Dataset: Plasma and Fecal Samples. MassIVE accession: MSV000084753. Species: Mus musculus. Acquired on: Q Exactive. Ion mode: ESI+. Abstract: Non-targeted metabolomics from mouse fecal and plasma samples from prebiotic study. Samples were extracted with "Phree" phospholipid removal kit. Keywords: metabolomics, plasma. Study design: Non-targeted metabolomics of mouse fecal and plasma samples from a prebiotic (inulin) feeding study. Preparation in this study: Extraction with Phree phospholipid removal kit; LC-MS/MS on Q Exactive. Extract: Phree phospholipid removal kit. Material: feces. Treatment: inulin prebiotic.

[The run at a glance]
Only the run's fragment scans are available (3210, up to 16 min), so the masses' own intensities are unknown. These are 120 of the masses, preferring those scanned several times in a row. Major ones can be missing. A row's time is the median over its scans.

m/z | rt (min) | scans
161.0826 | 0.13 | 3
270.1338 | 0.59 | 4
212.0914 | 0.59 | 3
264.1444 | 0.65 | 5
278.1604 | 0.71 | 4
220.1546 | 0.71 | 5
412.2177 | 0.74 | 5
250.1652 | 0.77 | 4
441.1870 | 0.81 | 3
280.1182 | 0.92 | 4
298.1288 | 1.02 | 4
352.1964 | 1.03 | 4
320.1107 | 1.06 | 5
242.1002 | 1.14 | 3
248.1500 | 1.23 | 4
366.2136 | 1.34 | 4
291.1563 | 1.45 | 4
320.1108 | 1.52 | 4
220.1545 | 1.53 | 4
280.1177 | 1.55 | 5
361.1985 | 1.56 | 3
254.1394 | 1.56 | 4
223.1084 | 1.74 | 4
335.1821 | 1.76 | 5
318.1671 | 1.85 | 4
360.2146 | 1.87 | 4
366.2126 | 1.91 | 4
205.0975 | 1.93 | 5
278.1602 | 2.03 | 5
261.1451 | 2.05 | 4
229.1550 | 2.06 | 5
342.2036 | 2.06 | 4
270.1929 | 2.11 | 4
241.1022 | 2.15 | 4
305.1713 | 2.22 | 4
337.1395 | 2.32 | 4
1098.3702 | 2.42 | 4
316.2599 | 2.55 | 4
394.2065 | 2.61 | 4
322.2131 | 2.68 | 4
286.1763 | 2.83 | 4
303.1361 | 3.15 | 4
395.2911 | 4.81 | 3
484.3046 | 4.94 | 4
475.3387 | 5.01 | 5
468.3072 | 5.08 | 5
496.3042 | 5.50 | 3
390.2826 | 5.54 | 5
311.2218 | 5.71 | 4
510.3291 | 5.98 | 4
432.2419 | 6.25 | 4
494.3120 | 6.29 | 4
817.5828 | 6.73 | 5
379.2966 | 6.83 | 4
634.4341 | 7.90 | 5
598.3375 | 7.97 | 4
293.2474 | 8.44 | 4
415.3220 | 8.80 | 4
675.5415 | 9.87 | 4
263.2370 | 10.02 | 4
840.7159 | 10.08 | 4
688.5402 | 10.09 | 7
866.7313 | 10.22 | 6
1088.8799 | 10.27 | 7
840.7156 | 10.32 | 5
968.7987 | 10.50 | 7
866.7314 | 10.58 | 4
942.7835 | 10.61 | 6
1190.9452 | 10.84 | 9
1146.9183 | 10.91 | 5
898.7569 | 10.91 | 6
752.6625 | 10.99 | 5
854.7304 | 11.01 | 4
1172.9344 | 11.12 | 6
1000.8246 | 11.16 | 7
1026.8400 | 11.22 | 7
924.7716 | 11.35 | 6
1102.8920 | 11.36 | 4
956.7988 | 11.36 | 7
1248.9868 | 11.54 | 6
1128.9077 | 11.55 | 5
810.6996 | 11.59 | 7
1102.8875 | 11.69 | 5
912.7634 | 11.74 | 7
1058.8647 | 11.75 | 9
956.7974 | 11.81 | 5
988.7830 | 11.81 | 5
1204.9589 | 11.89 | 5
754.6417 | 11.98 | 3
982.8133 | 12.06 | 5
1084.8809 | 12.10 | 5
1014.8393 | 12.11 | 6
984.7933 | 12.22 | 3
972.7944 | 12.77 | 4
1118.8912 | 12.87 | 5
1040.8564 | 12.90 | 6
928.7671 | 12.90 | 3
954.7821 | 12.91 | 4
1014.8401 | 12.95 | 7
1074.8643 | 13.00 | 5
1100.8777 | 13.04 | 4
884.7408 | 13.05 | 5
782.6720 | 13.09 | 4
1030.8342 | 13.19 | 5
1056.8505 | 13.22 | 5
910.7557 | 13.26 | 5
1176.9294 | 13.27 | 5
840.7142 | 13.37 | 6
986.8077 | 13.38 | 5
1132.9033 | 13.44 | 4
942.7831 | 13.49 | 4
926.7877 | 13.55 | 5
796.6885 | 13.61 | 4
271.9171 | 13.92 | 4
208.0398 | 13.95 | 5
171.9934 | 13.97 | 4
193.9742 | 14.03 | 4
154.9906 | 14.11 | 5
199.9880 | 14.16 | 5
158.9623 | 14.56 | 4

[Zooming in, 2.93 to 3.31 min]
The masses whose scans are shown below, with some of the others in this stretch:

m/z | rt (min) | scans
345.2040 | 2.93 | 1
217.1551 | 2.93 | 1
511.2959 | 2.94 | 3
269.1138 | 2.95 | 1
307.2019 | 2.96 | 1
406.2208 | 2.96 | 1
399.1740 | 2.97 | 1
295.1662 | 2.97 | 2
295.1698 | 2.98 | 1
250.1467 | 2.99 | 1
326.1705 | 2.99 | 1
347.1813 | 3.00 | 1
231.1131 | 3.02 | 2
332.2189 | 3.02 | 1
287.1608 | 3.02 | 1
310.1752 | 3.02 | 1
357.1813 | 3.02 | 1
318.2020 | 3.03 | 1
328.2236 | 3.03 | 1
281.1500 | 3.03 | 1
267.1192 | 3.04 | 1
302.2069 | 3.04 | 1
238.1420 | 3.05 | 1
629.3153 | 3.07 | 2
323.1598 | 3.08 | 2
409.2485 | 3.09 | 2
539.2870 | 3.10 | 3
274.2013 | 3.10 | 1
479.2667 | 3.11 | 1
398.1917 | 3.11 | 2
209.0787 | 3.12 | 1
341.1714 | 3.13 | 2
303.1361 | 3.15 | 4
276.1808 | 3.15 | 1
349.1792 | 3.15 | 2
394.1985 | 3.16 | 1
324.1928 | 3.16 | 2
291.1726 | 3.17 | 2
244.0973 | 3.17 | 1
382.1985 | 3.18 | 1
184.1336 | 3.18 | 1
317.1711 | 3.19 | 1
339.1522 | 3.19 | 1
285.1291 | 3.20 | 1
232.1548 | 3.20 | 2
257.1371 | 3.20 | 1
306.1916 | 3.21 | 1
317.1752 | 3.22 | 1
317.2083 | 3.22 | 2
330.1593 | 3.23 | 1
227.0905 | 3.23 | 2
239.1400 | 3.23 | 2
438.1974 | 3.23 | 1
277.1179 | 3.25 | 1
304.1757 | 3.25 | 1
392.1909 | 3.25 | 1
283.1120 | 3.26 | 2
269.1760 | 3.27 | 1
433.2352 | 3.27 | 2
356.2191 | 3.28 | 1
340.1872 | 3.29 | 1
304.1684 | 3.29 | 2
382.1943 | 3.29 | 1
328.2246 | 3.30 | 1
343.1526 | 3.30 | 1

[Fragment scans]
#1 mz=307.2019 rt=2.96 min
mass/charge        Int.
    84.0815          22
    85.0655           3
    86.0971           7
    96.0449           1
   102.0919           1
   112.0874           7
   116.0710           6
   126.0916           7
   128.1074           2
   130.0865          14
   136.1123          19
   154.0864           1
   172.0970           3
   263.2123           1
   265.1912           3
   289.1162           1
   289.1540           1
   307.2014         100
C17H27N2O3+; most likely C17H26N2O3 as [M+H]+. No structure assigned.
Possible structures for C17H26N2O3 [M+H]+ (probability): CC(=O)NC(CCCCNCCCc1ccccc1)C(=O)O (in silico): 0.19; other: 0.81
Peaks: 84.0815 C5H10N+; 85.0655 C5H9O+; 86.0971 C5H12N+; 96.0449 C5H6NO+; 102.0919 C5H12NO+; 116.0710 C5H10NO2+; 126.0916 C7H12NO+; 128.1074 C7H14NO+; 130.0865 C6H12NO2+; 136.1123 C9H14N+; 154.0864 C8H12NO2+; 172.0970 C8H14NO3+; 263.2123 C16H27N2O+ (loss of CO2); 265.1912 C15H25N2O2+ (loss of C2H2O); 307.2014 C17H27N2O3+ (precursor)

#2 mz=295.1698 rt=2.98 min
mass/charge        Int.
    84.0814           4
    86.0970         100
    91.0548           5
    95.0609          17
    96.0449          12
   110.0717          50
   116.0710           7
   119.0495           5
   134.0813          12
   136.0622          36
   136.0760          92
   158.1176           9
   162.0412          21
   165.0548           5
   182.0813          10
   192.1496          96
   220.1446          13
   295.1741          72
Fragments with one fitting formula: 136.0622 C5H6N5+, 134.0813 C5H12NO3+, 116.0710 C5H10NO2+, 95.0609 C5H7N2+, 86.0970 C5H12N+.

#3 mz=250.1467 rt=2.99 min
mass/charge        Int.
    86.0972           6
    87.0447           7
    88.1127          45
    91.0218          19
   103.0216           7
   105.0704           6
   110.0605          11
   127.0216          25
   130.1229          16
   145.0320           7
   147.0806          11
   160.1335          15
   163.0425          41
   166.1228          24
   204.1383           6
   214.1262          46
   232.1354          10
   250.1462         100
Precursor loses H2O to 232.1354, 2 H2O to 214.1262. Formula candidates: C11H24NO3S+, score 0.89. The first would be C11H23NO3S as [M+H]+. Under C11H24NO3S+: fragments: 214.1262 C11H20NOS+, 166.1228 C10H16NO+, 163.0425 C6H11O3S+, 160.1335 C8H18NO2+, 130.1229 C7H16NO+, 127.0216 C6H7OS+, 110.0605 C6H8NO+, 105.0704 C8H9+, 103.0216 C4H7OS+, 91.0218 C3H7OS+, 88.1127 C5H14N+, 87.0447 C4H7O2+, 86.0972 C5H12N+.

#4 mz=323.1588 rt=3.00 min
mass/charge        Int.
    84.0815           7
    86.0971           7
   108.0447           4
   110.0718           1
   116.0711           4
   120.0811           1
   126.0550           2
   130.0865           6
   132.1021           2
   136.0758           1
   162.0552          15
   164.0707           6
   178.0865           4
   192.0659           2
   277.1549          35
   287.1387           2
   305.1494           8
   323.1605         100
C16H23N2O5+; most likely C16H22N2O5 as [M+H]+. No structure assigned.
Peaks: 84.0815 C5H10N+; 86.0971 C5H12N+; 108.0447 C6H6NO+; 116.0711 C5H10NO2+; 120.0811 C8H10N+; 126.0550 C6H8NO2+; 130.0865 C6H12NO2+; 132.1021 C6H14NO2+; 162.0552 C9H8NO2+; 164.0707 C9H10NO2+; 178.0865 C10H12NO2+; 192.0659 C10H10NO3+; 277.1549 C15H21N2O3+ (loss of CH2O2); 287.1387 C16H19N2O3+ (loss of 2 H2O); 305.1494 C16H21N2O4+ (loss of H2O); 323.1605 C16H23N2O5+ (precursor)

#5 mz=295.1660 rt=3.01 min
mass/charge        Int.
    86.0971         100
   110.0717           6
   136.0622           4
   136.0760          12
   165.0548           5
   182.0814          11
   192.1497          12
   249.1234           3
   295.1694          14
[M+H]+ of C15H22N2O4; probably H-Leu-Tyr-OH, CC(C)CC(N)C(=O)NC(Cc1ccc(O)cc1)C(=O)O or a near isomer. Likely class: Carboxylic acids and derivatives.
Possible structures for C15H22N2O4 [M+H]+ (probability): H-Leu-Tyr-OH, CC(C)CC(N)C(=O)NC(Cc1ccc(O)cc1)C(=O)O: 0.40; Ile-Tyr, CCC(C)C(N)C(=O)NC(Cc1ccc(O)cc1)C(=O)O: 0.11; other: 0.49
Peaks: 86.0971 C5H12N+; 136.0760 C8H10NO+; 165.0548 C9H9O3+; 182.0814 C9H12NO3+

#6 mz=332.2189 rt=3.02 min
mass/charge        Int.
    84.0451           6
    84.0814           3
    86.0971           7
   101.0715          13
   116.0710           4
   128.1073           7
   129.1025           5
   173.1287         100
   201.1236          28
C15H30N3O5+; most likely C15H29N3O5 as [M+H]+. No structure assigned.
Possible structures for C15H29N3O5 [M+H]+ (probability): Thr-Val-Leu, CC(C)CC(NC(=O)C(NC(=O)C(N)C(C)O)C(C)C)C(=O)O: 0.21; Thr-Val-Ile, CCC(C)C(NC(=O)C(NC(=O)C(N)C(C)O)C(C)C)C(=O)O: 0.09; other: 0.70
Peaks: 84.0451 C4H6NO+; 86.0971 C5H12N+; 101.0715 C4H9N2O+; 128.1073 C7H14NO+; 129.1025 C6H13N2O+; 173.1287 C8H17N2O2+; 201.1236 C9H17N2O3+

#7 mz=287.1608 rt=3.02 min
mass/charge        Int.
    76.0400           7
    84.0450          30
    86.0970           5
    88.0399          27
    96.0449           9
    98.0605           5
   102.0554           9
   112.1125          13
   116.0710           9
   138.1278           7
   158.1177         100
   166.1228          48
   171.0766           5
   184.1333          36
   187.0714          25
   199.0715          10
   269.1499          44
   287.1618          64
Ion formula C13H23N2O5+; adduct and structure open. Likely class: Carboxylic acids and derivatives.
Peaks: 76.0400 C2H6NO2+; 84.0450 C4H6NO+; 86.0970 C5H12N+; 88.0399 C3H6NO2+; 96.0449 C5H6NO+; 98.0605 C5H8NO+; 102.0554 C4H8NO2+; 112.1125 C7H14N+; 116.0710 C5H10NO2+; 138.1278 C9H16N+; 158.1177 C8H16NO2+; 166.1228 C10H16NO+; 171.0766 C7H11N2O3+; 184.1333 C10H18NO2+; 187.0714 C7H11N2O4+; 199.0715 C8H11N2O4+ (loss of C5H12O); 269.1499 C13H21N2O4+ (loss of H2O); 287.1618 C13H23N2O5+ (precursor)

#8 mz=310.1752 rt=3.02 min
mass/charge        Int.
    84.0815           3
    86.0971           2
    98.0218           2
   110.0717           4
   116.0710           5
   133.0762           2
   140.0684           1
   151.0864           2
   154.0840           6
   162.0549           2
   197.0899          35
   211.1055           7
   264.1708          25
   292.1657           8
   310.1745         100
C13H25N3NaO4+; most likely C13H25N3O4 as [M+Na]+. No structure assigned.
Peaks: 84.0815 C5H10N+; 86.0971 C5H12N+; 98.0218 C2H5NNaO2+; 110.0717 C5H8N3+; 116.0710 C5H10NO2+; 133.0762 C8H9N2+; 151.0864 C8H11N2O+; 154.0840 C6H13NNaO2+; 162.0549 C9H8NO2+; 197.0899 C7H14N2NaO3+; 211.1055 C8H16N2NaO3+ (loss of C5H9NO); 310.1745 C13H25N3NaO4+ (precursor)

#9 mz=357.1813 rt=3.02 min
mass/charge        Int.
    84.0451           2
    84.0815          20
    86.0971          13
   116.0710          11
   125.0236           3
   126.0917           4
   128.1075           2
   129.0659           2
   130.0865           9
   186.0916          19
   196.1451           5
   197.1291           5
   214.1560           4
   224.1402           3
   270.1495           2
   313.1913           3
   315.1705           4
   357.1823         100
C20H25N2O4+; most likely C20H24N2O4 as [M+H]+. No structure assigned.
Peaks: 84.0451 C4H6NO+; 84.0815 C5H10N+; 86.0971 C5H12N+; 116.0710 C5H10NO2+; 125.0236 C6H5O3+; 126.0917 C7H12NO+; 128.1075 C7H14NO+; 129.0659 C5H9N2O2+; 130.0865 C6H12NO2+; 186.0916 C12H12NO+; 197.1291 C10H17N2O2+; 224.1402 C13H20O3+•; 270.1495 C17H20NO2+ (loss of C3H5NO2); 313.1913 C19H25N2O2+ (loss of CO2); 315.1705 C18H23N2O3+ (loss of C2H2O); 357.1823 C20H25N2O4+ (precursor)

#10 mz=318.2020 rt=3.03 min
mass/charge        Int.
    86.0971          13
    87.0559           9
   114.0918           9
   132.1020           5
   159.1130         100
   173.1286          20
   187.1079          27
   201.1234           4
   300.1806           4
C14H28N3O5+; most likely C14H27N3O5 as [M+H]+. No structure assigned. Likely class: Carboxylic acids and derivatives.
Possible structures for C14H27N3O5 [M+H]+ (probability): Ser-Val-Leu, CC(C)CC(NC(=O)C(NC(=O)C(N)CO)C(C)C)C(=O)O: 0.25; Ser-Val-Ile, CCC(C)C(NC(=O)C(NC(=O)C(N)CO)C(C)C)C(=O)O: 0.12; other: 0.63
Peaks: 86.0971 C5H12N+; 87.0559 C3H7N2O+; 114.0918 C6H12NO+; 132.1020 C6H14NO2+; 159.1130 C7H15N2O2+; 173.1286 C8H17N2O2+; 187.1079 C8H15N2O3+

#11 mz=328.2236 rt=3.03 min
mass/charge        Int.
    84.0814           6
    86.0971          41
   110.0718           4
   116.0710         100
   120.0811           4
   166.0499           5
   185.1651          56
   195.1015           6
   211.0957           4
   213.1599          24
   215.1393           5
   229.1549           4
C16H30N3O4+; most likely C16H29N3O4 as [M+H]+. No structure assigned.
Possible structures for C16H29N3O4 [M+H]+ (probability): Val-Leu-Pro, CC(C)CC(NC(=O)C(N)C(C)C)C(=O)N1CCCC1C(=O)O: 0.04; Leu-Val-Pro, CC(C)CC(N)C(=O)NC(C(=O)N1CCCC1C(=O)O)C(C)C: 0.04; Val-Ile-Pro, CCC(C)C(NC(=O)C(N)C(C)C)C(=O)N1CCCC1C(=O)O: 0.03; Ile-Val-Pro, CCC(C)C(N)C(=O)NC(C(=O)N1CCCC1C(=O)O)C(C)C: 0.03; other: 0.86
Peaks: 84.0814 C5H10N+; 86.0971 C5H12N+; 116.0710 C5H10NO2+; 166.0499 C8H8NO3+; 185.1651 C10H21N2O+; 195.1015 C11H15O3+; 213.1599 C11H21N2O2+; 215.1393 C10H19N2O3+

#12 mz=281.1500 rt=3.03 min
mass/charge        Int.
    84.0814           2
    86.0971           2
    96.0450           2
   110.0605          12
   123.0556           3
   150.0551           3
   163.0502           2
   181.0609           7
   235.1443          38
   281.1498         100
Ion formula probably C14H21N2O4+. This scan alone may not settle the call.
Peaks: 84.0814 C5H10N+; 86.0971 C5H12N+; 96.0450 C5H6NO+; 110.0605 C6H8NO+; 123.0556 C6H7N2O+; 150.0551 C8H8NO2+; 163.0502 C8H7N2O2+; 181.0609 C8H9N2O3+; 235.1443 C13H19N2O2+ (loss of CH2O2); 281.1498 C14H21N2O4+ (precursor)

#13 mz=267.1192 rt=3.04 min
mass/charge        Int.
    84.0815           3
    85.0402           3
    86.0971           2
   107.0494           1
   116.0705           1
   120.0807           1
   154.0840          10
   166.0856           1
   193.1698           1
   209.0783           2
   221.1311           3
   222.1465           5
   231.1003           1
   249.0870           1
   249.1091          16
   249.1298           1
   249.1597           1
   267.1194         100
Precursor loses H2O to 249.1091. Fragments with one fitting formula: 116.0705 C5H10NO2+, 85.0402 C3H5N2O+.

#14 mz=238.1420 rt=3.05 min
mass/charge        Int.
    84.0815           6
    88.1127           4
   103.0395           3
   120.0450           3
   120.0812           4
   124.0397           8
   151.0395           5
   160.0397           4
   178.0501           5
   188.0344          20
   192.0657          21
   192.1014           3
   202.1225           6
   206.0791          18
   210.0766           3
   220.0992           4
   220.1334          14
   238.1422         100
Ion formula C11H21NNaO3+; adduct and structure open. This ion alone may not settle the call.

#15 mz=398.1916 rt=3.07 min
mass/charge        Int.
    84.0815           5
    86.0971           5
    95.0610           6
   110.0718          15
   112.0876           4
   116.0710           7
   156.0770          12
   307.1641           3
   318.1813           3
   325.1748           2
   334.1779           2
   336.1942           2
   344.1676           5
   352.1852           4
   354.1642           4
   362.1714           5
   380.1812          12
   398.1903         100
Ion formula probably C16H29N3NaO7+. This scan alone may not settle the call.
Peaks: 84.0815 C5H10N+; 86.0971 C5H12N+; 95.0610 C5H7N2+; 110.0718 C5H8N3+; 112.0876 C5H10N3+; 116.0710 C5H10NO2+; 156.0770 C6H10N3O2+; 307.1641 C14H24N2NaO4+ (loss of C2H5NO3); 325.1748 C14H26N2NaO5+ (loss of C2H3NO2); 344.1676 C14H27NNaO7+ (loss of C2H2N2); 352.1852 C15H27N3NaO5+ (loss of CH2O2); 354.1642 C14H25N3NaO6+ (loss of C2H4O); 380.1812 C16H27N3NaO6+ (loss of H2O); 398.1903 C16H29N3NaO7+ (precursor)

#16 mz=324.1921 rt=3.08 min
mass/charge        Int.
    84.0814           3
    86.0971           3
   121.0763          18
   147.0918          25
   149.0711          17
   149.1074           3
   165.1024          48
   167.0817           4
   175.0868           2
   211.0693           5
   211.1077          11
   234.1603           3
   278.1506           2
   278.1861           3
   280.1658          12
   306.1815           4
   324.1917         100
C16H26N3O4+; most likely C16H25N3O4 as [M+H]+. No structure assigned. Likely class: Carboxylic acids and derivatives.
Peaks: 84.0814 C5H10N+; 86.0971 C5H12N+; 121.0763 C7H9N2+; 147.0918 C9H11N2+; 149.0711 C8H9N2O+; 149.1074 C9H13N2+; 165.1024 C9H13N2O+; 167.0817 C8H11N2O2+; 211.1077 C10H15N2O3+; 234.1603 C13H20N3O+ (loss of C3H6O3); 278.1861 C15H24N3O2+ (loss of CH2O2); 280.1658 C14H22N3O3+ (loss of C2H4O); 306.1815 C16H24N3O3+ (loss of H2O); 324.1917 C16H26N3O4+ (precursor)

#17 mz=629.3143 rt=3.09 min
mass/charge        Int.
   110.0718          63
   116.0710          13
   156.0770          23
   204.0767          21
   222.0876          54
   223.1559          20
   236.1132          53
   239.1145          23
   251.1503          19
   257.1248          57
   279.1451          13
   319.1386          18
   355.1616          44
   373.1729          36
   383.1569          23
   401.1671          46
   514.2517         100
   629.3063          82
Fragments with one fitting formula: 156.0770 C6H10N3O2+, 116.0710 C5H10NO2+. Formula candidates: C27H45N6O11+, score 0.12.

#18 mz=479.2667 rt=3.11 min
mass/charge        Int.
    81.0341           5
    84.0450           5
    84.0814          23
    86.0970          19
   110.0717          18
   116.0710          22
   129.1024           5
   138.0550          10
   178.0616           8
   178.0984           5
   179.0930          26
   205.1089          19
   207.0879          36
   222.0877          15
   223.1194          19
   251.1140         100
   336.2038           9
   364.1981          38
Fragments with one fitting formula: 129.1024 C6H13N2O+, 116.0710 C5H10NO2+, 86.0970 C5H12N+, 84.0814 C5H10N+, 84.0450 C4H6NO+.

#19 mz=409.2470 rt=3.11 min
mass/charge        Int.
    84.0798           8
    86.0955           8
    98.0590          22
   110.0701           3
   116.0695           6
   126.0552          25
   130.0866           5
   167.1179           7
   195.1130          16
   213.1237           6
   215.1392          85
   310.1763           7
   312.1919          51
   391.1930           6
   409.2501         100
Fragments with one fitting formula: 130.0866 C6H12NO2+, 126.0552 C6H8NO2+.

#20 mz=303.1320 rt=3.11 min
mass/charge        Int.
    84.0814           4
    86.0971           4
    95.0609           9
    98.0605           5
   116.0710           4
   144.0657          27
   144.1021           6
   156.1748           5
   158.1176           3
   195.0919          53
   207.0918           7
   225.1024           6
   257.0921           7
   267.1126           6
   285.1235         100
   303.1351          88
Fragments with one fitting formula: 144.1021 C7H14NO2+, 144.0657 C6H10NO3+, 95.0609 C5H7N2+.

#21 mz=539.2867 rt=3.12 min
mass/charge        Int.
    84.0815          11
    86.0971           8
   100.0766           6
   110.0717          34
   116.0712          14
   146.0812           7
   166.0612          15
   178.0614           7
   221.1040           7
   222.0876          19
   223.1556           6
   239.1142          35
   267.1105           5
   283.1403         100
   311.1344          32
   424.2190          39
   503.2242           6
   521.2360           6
Fragments with one fitting formula: 146.0812 C6H12NO3+, 116.0712 C5H10NO2+, 100.0766 C5H10NO+, 86.0971 C5H12N+, 84.0815 C5H10N+.

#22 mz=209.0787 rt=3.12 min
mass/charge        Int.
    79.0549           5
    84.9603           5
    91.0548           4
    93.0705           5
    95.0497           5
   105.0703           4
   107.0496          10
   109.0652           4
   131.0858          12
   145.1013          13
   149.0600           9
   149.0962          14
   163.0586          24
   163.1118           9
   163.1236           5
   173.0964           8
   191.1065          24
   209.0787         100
Fragments with one fitting formula: 109.0652 C7H9O+, 95.0497 C6H7O+, 93.0705 C7H9+, 79.0549 C6H7+.

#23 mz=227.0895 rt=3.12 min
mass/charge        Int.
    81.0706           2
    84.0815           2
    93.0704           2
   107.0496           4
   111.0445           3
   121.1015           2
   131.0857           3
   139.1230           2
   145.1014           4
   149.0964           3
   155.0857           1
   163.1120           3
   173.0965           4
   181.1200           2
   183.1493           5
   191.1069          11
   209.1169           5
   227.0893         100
Fragments with one fitting formula: 155.0857 C12H11+, 84.0815 C5H10N+, 81.0706 C6H9+.

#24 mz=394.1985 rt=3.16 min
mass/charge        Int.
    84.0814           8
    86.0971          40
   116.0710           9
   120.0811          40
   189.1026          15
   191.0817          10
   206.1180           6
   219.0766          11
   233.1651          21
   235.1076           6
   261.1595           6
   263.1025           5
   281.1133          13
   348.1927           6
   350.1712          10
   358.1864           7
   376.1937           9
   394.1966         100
C19H28N3O6+; most likely C19H27N3O6 as [M+H]+. No structure assigned.
Possible structures for C19H27N3O6 [M+H]+ (probability): Leu-Phe-Asp, CC(C)CC(N)C(=O)NC(Cc1ccccc1)C(=O)NC(CC(=O)O)C(=O)O: 0.22; Ile-Phe-Asp, CCC(C)C(N)C(=O)NC(Cc1ccccc1)C(=O)NC(CC(=O)O)C(=O)O: 0.10; Leu-Asp-Phe, CC(C)CC(N)C(=O)NC(CC(=O)O)C(=O)NC(Cc1ccccc1)C(=O)O: 0.06; Phe-Leu-Asp, CC(C)CC(NC(=O)C(N)Cc1ccccc1)C(=O)NC(CC(=O)O)C(=O)O: 0.06; Asp-Phe-Leu, CC(C)CC(NC(=O)C(Cc1ccccc1)NC(=O)C(N)CC(=O)O)C(=O)O: 0.05; other: 0.51
Peaks: 84.0814 C5H10N+; 86.0971 C5H12N+; 116.0710 C5H10NO2+; 120.0811 C8H10N+; 189.1026 C11H13N2O+; 191.0817 C10H11N2O2+; 206.1180 C12H16NO2+; 219.0766 C11H11N2O3+; 233.1651 C14H21N2O+; 235.1076 C12H15N2O3+; 261.1595 C15H21N2O2+; 263.1025 C13H15N2O4+; 281.1133 C13H17N2O5+; 348.1927 C18H26N3O4+ (loss of CH2O2); 350.1712 C17H24N3O5+ (loss of C2H4O); 394.1966 C19H28N3O6+ (precursor)

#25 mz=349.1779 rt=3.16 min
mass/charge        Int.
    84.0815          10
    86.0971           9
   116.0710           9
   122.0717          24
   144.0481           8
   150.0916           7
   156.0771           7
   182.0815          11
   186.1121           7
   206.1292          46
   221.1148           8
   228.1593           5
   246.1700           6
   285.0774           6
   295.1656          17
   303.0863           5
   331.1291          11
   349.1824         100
Fragments with one fitting formula: 150.0916 C9H12NO+, 116.0710 C5H10NO2+, 86.0971 C5H12N+, 84.0815 C5H10N+.

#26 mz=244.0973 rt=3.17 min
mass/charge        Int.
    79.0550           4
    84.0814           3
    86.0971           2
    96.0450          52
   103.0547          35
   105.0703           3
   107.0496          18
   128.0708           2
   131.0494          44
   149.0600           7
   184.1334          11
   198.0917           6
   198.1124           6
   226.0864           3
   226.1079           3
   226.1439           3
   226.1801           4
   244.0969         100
Ion formula C14H14NO3+; adduct and structure open.
Peaks: 79.0550 C6H7+; 96.0450 C5H6NO+; 103.0547 C8H7+; 105.0703 C8H9+; 107.0496 C7H7O+; 131.0494 C9H7O+; 149.0600 C9H9O2+ (loss of C5H5NO); 198.0917 C13H12NO+ (loss of CH2O2); 226.0864 C14H12NO2+ (loss of H2O); 244.0969 C14H14NO3+ (precursor)

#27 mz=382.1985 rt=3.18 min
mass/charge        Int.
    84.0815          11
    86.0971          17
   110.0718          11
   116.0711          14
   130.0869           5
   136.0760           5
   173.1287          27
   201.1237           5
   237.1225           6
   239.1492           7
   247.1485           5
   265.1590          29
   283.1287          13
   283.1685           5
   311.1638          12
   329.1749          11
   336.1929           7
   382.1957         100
Precursor loses CH2O2 to 336.1929. Fragments with one fitting formula: 136.0760 C8H10NO+, 130.0869 C6H12NO2+, 116.0711 C5H10NO2+, 86.0971 C5H12N+, 84.0815 C5H10N+. Formula candidates: C18H28N3O6+, score 0.45.

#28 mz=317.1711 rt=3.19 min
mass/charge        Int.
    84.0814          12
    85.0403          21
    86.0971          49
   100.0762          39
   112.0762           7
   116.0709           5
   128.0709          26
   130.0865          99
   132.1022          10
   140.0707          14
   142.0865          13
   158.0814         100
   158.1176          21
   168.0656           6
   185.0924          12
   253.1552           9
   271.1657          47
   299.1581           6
Ion formula probably C14H25N2O6+. Likely class: Carboxylic acids and derivatives.
Peaks: 84.0814 C5H10N+; 85.0403 C3H5N2O+; 86.0971 C5H12N+; 100.0762 C5H10NO+; 112.0762 C6H10NO+; 116.0709 C5H10NO2+; 128.0709 C6H10NO2+; 130.0865 C6H12NO2+; 132.1022 C6H14NO2+; 140.0707 C7H10NO2+; 142.0865 C7H12NO2+; 158.0814 C7H12NO3+; 158.1176 C8H16NO2+; 168.0656 C8H10NO3+; 185.0924 C8H13N2O3+; 253.1552 C13H21N2O3+ (loss of CH2O2 + H2O); 271.1657 C13H23N2O4+ (loss of CH2O2)

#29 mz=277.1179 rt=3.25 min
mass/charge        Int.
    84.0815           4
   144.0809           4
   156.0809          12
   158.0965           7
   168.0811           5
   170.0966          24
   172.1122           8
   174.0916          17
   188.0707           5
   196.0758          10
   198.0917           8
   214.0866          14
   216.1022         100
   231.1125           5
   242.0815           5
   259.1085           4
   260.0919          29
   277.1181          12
Ion formula C14H17N2O4+; adduct and structure open.
Possible structures for C14H16N2O4 [M+H]+ (probability): O=C(O)CC(NCCc1c[nH]c2ccccc12)C(=O)O: 0.10; other: 0.90
Peaks: 144.0809 C10H10N+; 156.0809 C11H10N+; 158.0965 C11H12N+; 168.0811 C12H10N+; 170.0966 C12H12N+; 172.1122 C12H14N+; 174.0916 C11H12NO+; 188.0707 C11H10NO2+ (loss of C3H7NO2); 196.0758 C13H10NO+; 198.0917 C13H12NO+ (loss of CH5NO3); 214.0866 C13H12NO2+ (loss of CH5NO2); 216.1022 C13H14NO2+ (loss of CH3NO2); 231.1125 C13H15N2O2+ (loss of CH2O2); 242.0815 C14H12NO3+ (loss of H2O + NH3); 259.1085 C14H15N2O3+ (loss of H2O); 260.0919 C14H14NO4+ (loss of NH3); 277.1181 C14H17N2O4+ (precursor)

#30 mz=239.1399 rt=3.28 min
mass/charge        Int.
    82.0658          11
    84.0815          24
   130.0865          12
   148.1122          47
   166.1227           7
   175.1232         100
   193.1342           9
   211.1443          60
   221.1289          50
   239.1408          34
Ion formula probably C12H19N2O3+. Likely class: Carboxylic acids and derivatives.
Possible structures for C12H18N2O3 [M+H]+ (probability): 2-amino-6-(2-formyl-5-methylpyrrol-1-yl)hexanoic acid, Cc1ccc(C=O)n1CCCCC(N)C(=O)O (in silico): 0.19; other: 0.81
Peaks: 82.0658 C5H8N+; 84.0815 C5H10N+; 130.0865 C6H12NO2+; 148.1122 C10H14N+ (loss of C2H5NO3); 166.1227 C10H16NO+ (loss of C2H3NO2); 175.1232 C11H15N2+ (loss of CH2O2 + H2O); 193.1342 C11H17N2O+ (loss of CH2O2); 211.1443 C11H19N2O2+ (loss of CO); 221.1289 C12H17N2O2+ (loss of H2O); 239.1408 C12H19N2O3+ (precursor)

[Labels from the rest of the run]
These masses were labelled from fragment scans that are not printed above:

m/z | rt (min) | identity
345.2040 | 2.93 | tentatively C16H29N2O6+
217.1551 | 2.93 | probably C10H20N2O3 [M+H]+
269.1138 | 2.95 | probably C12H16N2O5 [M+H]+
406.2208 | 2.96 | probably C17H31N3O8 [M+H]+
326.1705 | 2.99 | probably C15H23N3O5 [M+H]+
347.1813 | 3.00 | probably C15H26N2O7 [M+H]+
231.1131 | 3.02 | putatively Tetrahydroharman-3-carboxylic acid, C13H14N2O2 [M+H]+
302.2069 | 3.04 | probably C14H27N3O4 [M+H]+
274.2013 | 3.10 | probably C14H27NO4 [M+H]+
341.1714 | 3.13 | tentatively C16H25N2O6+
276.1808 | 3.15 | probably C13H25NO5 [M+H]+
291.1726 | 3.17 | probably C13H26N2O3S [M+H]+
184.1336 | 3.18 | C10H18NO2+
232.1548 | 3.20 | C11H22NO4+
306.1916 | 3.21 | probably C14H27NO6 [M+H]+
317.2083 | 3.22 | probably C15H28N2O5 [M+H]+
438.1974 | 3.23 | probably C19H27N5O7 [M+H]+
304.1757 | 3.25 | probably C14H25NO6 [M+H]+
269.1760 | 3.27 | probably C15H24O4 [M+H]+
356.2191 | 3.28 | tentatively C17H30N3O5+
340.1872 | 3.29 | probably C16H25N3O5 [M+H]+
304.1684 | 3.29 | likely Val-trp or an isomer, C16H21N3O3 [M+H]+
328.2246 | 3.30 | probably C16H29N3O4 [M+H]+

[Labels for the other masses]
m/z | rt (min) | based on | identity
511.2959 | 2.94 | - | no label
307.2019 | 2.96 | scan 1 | probably C17H26N2O3 [M+H]+
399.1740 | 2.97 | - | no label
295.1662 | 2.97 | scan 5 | likely H-Leu-Tyr-OH or an isomer, C15H22N2O4 [M+H]+
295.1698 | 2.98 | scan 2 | no label
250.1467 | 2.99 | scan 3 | no label
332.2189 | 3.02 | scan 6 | probably C15H29N3O5 [M+H]+
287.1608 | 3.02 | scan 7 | C13H23N2O5+
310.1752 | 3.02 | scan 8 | probably C13H25N3O4 [M+Na]+
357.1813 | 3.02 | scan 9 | probably C20H24N2O4 [M+H]+
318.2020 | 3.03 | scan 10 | probably C14H27N3O5 [M+H]+
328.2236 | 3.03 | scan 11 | probably C16H29N3O4 [M+H]+
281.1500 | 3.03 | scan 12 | tentatively C14H21N2O4+
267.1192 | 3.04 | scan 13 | no label
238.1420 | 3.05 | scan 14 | probably C11H21NNaO3+
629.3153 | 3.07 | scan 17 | no label
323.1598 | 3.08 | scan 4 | probably C16H22N2O5 [M+H]+
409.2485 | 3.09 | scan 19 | no label
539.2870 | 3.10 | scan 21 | no label
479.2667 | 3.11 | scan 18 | no label
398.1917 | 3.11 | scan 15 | tentatively C16H29N3NaO7+
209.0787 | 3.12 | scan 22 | no label
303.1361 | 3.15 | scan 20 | no label
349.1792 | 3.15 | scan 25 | no label
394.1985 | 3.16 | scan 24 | probably C19H27N3O6 [M+H]+
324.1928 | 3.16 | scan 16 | probably C16H25N3O4 [M+H]+
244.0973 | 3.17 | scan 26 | C14H14NO3+
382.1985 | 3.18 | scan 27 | no label
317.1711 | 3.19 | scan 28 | tentatively C14H25N2O6+
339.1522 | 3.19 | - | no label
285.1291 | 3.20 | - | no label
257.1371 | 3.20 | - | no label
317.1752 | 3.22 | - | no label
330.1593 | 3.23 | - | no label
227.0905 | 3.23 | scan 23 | no label
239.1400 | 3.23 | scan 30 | tentatively C12H19N2O3+
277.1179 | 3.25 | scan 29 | C14H17N2O4+
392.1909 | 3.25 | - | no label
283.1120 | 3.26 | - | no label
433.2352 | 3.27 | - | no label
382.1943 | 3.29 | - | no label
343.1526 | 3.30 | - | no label